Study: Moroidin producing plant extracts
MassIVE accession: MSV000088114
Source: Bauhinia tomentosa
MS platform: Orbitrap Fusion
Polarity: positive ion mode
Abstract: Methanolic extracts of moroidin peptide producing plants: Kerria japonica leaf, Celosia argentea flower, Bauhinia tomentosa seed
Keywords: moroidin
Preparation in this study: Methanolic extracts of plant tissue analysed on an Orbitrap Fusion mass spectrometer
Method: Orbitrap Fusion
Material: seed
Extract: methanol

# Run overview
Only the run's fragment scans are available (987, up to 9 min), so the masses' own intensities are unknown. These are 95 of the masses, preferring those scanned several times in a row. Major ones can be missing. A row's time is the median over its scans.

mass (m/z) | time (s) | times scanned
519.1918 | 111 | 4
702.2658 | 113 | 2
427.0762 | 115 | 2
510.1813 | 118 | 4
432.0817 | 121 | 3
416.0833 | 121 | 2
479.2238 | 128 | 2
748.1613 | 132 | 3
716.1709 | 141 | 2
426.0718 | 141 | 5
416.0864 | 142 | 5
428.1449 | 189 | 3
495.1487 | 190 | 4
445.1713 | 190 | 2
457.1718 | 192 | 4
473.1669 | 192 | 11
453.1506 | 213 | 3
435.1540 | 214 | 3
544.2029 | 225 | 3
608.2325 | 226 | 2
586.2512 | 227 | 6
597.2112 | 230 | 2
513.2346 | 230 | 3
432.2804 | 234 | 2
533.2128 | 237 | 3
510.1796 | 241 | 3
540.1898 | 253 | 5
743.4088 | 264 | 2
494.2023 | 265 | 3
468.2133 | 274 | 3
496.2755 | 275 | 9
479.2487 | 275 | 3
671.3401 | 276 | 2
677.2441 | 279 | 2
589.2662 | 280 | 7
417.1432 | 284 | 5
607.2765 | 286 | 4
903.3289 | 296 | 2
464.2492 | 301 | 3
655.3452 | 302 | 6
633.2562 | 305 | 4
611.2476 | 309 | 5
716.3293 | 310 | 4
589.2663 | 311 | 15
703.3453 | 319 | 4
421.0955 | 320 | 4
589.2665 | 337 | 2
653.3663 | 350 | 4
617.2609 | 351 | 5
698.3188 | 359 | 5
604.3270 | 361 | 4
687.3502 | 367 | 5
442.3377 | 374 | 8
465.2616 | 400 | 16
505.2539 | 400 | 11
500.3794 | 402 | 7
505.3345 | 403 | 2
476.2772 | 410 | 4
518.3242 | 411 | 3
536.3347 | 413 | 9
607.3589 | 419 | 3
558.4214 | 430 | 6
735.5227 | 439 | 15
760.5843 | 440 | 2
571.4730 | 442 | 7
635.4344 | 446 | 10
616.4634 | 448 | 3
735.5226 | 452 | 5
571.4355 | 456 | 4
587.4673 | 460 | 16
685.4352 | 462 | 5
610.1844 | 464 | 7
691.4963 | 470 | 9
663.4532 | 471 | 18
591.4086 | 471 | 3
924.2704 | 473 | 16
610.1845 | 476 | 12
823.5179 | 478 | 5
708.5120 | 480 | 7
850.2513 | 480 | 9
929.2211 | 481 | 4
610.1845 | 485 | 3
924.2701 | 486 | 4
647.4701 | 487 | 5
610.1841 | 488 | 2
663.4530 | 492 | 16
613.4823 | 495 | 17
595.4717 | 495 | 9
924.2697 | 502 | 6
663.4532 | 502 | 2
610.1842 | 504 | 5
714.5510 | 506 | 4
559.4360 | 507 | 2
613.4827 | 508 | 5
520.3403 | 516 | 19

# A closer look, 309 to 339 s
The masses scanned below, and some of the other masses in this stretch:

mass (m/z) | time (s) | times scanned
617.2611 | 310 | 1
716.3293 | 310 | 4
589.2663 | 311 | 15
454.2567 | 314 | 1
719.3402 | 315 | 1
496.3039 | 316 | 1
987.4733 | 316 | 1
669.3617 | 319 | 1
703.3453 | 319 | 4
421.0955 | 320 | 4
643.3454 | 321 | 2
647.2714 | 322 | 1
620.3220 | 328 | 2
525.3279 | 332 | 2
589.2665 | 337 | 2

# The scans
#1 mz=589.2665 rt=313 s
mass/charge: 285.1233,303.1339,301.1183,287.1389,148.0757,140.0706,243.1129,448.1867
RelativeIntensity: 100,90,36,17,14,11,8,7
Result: Likely formula C32H36N4O7 ([M+H]+, ion C32H37N4O7+). Class: Tetrapyrroles and derivatives.
Peak formulas, by exact mass: 140.0706 C7H10NO2+; 148.0757 C9H10NO+; 243.1129 C14H15N2O2+; 285.1233 C16H17N2O3+; 287.1389 C16H19N2O3+; 301.1183 C16H17N2O4+; 303.1339 C16H19N2O4+; 448.1867 C25H26N3O5+

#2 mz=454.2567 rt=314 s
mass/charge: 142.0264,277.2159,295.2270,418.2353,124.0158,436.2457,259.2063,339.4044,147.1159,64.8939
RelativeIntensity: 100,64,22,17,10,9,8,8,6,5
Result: Mass differences fit 2 H2O to 418.2353. Candidate ion formulas, none certain: C20H41NO8P+ 0.87; C25H37NNaO5+ 0.08. The first would be C20H40NO8P as [M+H]+. Assuming C20H41NO8P+: assigned ions: 436.2457 C20H39NO7P+, 418.2353 C20H37NO6P+, 295.2270 C18H31O3+, 277.2159 C18H29O2+, 259.2063 C18H27O+, 142.0264 C2H9NO4P+, 124.0158 C2H7NO3P+.

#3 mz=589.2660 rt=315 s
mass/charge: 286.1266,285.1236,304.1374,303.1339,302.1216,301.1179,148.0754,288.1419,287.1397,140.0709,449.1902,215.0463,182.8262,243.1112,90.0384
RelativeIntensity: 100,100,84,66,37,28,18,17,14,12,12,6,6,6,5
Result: Likely formula C32H36N4O7 ([M+H]+, ion C32H37N4O7+). This scan alone may not settle the call.
Peak formulas, by exact mass: 140.0709 C7H10NO2+; 148.0754 C9H10NO+; 215.0463 C11H7N2O3+; 285.1236 C16H17N2O3+; 286.1266 C11H18N4O5+•; 287.1397 C16H19N2O3+; 301.1179 C16H17N2O4+; 302.1216 C11H18N4O6+•; 303.1339 C16H19N2O4+; 304.1374 C11H20N4O6+•

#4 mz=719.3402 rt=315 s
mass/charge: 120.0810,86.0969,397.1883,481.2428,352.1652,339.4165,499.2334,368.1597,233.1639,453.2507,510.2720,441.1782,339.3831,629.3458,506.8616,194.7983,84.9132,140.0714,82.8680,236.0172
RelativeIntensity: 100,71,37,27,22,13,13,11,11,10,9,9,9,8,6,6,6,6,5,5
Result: By mass alone: 120.0810 C8H10N+, 86.0969 C5H12N+. Often a marker: 120.0810 (phenylalanine immonium), 86.0969 (leucine or isoleucine immonium); isomers are possible.

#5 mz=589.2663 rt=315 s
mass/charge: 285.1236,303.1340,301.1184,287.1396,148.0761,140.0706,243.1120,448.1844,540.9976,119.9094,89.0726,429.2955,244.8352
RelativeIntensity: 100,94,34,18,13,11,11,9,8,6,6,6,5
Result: Likely formula C32H36N4O7 ([M+H]+, ion C32H37N4O7+). Class: Tetrapyrroles and derivatives.
Peak formulas, by exact mass: 140.0706 C7H10NO2+; 148.0761 C9H10NO+; 285.1236 C16H17N2O3+; 287.1396 C16H19N2O3+; 301.1184 C16H17N2O4+; 303.1340 C16H19N2O4+

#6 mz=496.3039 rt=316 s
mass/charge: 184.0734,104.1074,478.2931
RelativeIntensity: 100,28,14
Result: Probably PC 15:0, C23H46NO8P, as [M+H]+.
Peak formulas, by exact mass: 104.1074 C5H14NO+; 184.0734 C5H15NO4P+; 478.2931 C23H45NO7P+ (loss of H2O)

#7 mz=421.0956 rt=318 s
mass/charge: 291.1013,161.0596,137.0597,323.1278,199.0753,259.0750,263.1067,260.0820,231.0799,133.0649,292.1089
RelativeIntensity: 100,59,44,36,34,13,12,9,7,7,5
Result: Tentative composition C20H21O8S+.
Peak formulas, by exact mass: 133.0649 C9H9O+; 137.0597 C8H9O2+; 161.0596 C10H9O2+; 199.0753 C13H11O2+; 231.0799 C17H11O+; 259.0750 C18H11O2+; 263.1067 C18H15O2+; 291.1013 C19H15O3+; 323.1278 C20H19O4+ (loss of H2O4S)

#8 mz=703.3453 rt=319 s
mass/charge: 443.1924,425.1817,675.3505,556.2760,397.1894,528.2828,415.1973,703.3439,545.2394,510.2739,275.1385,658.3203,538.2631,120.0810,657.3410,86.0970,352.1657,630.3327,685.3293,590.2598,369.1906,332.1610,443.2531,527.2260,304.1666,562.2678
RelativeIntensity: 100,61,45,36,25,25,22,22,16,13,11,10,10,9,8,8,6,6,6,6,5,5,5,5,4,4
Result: Likely formula C37H46N6O8 ([M+H]+, ion C37H47N6O8+). Class: Carboxylic acids and derivatives.
Peak formulas, by exact mass: 86.0970 C5H12N+; 120.0810 C8H10N+; 275.1385 C15H19N2O3+; 304.1666 C16H22N3O3+; 332.1610 C17H22N3O4+; 352.1657 C20H22N3O3+; 369.1906 C19H29O7+; 415.1973 C21H27N4O5+; 425.1817 C22H25N4O5+; 443.1924 C22H27N4O6+; 527.2260 C25H31N6O7+; 528.2828 C27H38N5O6+; 545.2394 C30H33N4O6+; 556.2760 C28H38N5O7+; 590.2598 C31H36N5O7+; 657.3410 C36H45N6O6+ (loss of CH2O2); 675.3505 C36H47N6O7+ (loss of CO); 703.3439 C37H47N6O8+ precursor

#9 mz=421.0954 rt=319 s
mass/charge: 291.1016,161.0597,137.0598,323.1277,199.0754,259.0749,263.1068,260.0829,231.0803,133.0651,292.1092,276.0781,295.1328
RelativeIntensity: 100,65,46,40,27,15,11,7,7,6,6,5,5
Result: Tentative composition C20H21O8S+.
Peak formulas, by exact mass: 133.0651 C9H9O+; 137.0598 C8H9O2+; 161.0597 C10H9O2+; 199.0754 C13H11O2+; 231.0803 C17H11O+; 259.0749 C18H11O2+; 263.1068 C18H15O2+; 291.1016 C19H15O3+; 295.1328 C19H19O3+; 323.1277 C20H19O4+ (loss of H2O4S)

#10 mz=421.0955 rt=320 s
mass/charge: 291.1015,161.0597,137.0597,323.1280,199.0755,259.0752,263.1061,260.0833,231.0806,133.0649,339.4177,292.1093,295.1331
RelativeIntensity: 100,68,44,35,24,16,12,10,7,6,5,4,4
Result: Tentative composition C20H21O8S+.
Peak formulas, by exact mass: 133.0649 C9H9O+; 137.0597 C8H9O2+; 161.0597 C10H9O2+; 199.0755 C13H11O2+; 231.0806 C17H11O+; 259.0752 C18H11O2+; 263.1061 C18H15O2+; 291.1015 C19H15O3+; 295.1331 C19H19O3+; 323.1280 C20H19O4+ (loss of H2O4S)

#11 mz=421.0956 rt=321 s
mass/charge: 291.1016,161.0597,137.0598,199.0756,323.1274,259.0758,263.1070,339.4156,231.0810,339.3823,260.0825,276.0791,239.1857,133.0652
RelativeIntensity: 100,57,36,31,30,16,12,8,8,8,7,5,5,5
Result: Tentative composition C20H21O8S+.
Peak formulas, by exact mass: 133.0652 C9H9O+; 137.0598 C8H9O2+; 161.0597 C10H9O2+; 199.0756 C13H11O2+; 231.0810 C17H11O+; 259.0758 C18H11O2+; 263.1070 C18H15O2+; 291.1016 C19H15O3+; 323.1274 C20H19O4+ (loss of H2O4S)

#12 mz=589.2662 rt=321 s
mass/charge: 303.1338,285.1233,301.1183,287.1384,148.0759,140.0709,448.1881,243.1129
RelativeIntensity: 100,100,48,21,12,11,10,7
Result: Likely formula C32H36N4O7 ([M+H]+, ion C32H37N4O7+). Class: Tetrapyrroles and derivatives.
Peak formulas, by exact mass: 140.0709 C7H10NO2+; 148.0759 C9H10NO+; 243.1129 C14H15N2O2+; 285.1233 C16H17N2O3+; 287.1384 C16H19N2O3+; 301.1183 C16H17N2O4+; 303.1338 C16H19N2O4+; 448.1881 C25H26N3O5+

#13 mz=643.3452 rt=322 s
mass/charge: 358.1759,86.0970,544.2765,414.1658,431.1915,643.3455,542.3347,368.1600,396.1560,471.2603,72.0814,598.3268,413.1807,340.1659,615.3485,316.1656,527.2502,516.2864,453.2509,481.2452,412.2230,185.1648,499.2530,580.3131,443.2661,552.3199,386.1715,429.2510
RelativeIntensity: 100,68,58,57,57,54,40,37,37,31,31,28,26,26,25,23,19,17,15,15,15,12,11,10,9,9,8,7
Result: Likely formula C32H46N6O8 ([M+H]+, ion C32H47N6O8+). Class: Carboxylic acids and derivatives.
Peak formulas, by exact mass: 72.0814 C4H10N+; 86.0970 C5H12N+; 185.1648 C10H21N2O+; 316.1656 C17H22N3O3+; 340.1659 C19H22N3O3+; 358.1759 C19H24N3O4+; 368.1600 C20H22N3O4+; 386.1715 C20H24N3O5+; 396.1560 C21H22N3O5+; 412.2230 C23H30N3O4+; 413.1807 C18H27N3O8+•; 414.1658 C21H24N3O6+; 429.2510 C23H33N4O4+; 443.2661 C24H35N4O4+; 453.2509 C25H33N4O4+; 471.2603 C25H35N4O5+; 481.2452 C26H33N4O5+; 499.2530 C21H35N6O8+; 516.2864 C31H38N3O4+; 527.2502 C27H35N4O7+; 542.3347 C29H44N5O5+; 544.2765 C27H38N5O7+ (loss of C5H9NO); 552.3199 C30H42N5O5+ (loss of C2H5NO3); 580.3131 C31H42N5O6+ (loss of CH5NO2); 643.3455 C32H47N6O8+ precursor

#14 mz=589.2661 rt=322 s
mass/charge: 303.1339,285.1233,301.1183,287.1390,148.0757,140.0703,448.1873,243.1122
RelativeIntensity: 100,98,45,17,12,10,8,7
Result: Likely formula C32H36N4O7 ([M+H]+, ion C32H37N4O7+). Class: Tetrapyrroles and derivatives.
Peak formulas, by exact mass: 140.0703 C7H10NO2+; 148.0757 C9H10NO+; 243.1122 C14H15N2O2+; 285.1233 C16H17N2O3+; 287.1390 C16H19N2O3+; 301.1183 C16H17N2O4+; 303.1339 C16H19N2O4+; 448.1873 C25H26N3O5+

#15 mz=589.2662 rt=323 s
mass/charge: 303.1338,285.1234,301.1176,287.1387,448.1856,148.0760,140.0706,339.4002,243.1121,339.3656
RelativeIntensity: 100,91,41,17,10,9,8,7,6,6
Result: Likely formula C32H36N4O7 ([M+H]+, ion C32H37N4O7+). Class: Tetrapyrroles and derivatives.
Peak formulas, by exact mass: 140.0706 C7H10NO2+; 148.0760 C9H10NO+; 243.1121 C14H15N2O2+; 285.1234 C16H17N2O3+; 287.1387 C16H19N2O3+; 303.1338 C16H19N2O4+

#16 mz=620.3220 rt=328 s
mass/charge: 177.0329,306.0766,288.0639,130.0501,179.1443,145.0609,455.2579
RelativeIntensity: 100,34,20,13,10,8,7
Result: By mass alone: 145.0609 C5H9N2O3+, 130.0501 C5H8NO3+.

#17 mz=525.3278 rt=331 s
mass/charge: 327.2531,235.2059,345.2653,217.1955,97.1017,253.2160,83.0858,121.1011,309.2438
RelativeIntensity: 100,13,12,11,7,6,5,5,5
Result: A weak lead: MGMG 16:0;O2, C25H48O11, [M+H]+.
Peak formulas, by exact mass: 83.0858 C6H11+; 97.1017 C7H13+; 121.1011 C9H13+; 217.1955 C16H25+; 235.2059 C16H27O+; 253.2160 C16H29O2+; 327.2531 C19H35O4+

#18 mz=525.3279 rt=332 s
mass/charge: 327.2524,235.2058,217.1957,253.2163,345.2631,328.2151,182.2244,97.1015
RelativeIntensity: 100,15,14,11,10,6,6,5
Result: A weak lead: MGMG 16:0;O2, C25H48O11, [M+H]+.
Peak formulas, by exact mass: 97.1015 C7H13+; 217.1957 C16H25+; 235.2058 C16H27O+; 253.2163 C16H29O2+; 327.2524 C19H35O4+; 345.2631 C19H37O5+

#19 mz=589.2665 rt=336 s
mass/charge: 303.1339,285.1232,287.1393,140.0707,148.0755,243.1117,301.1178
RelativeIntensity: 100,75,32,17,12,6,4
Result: Likely formula C32H36N4O7 ([M+H]+, ion C32H37N4O7+). Class: Tetrapyrroles and derivatives.
Peak formulas, by exact mass: 140.0707 C7H10NO2+; 148.0755 C9H10NO+; 285.1232 C16H17N2O3+; 287.1393 C16H19N2O3+; 301.1178 C16H17N2O4+; 303.1339 C16H19N2O4+

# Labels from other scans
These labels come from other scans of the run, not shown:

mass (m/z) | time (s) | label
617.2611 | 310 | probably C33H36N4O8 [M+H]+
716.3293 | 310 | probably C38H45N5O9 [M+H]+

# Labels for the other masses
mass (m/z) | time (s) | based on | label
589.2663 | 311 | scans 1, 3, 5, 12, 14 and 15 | probably C32H36N4O7 [M+H]+
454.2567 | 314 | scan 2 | not assigned
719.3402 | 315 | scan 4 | not assigned
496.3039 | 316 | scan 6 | likely PC 15:0, C23H46NO8P [M+H]+
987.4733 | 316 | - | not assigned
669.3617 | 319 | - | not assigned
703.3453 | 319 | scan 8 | probably C37H46N6O8 [M+H]+
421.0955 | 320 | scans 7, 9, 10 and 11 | tentatively C20H21O8S+
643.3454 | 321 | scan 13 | probably C32H46N6O8 [M+H]+
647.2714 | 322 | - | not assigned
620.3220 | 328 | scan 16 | not assigned
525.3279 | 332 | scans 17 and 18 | tentatively MGMG 16:0;O2, C25H48O11 [M+H]+
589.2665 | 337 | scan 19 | probably C32H36N4O7 [M+H]+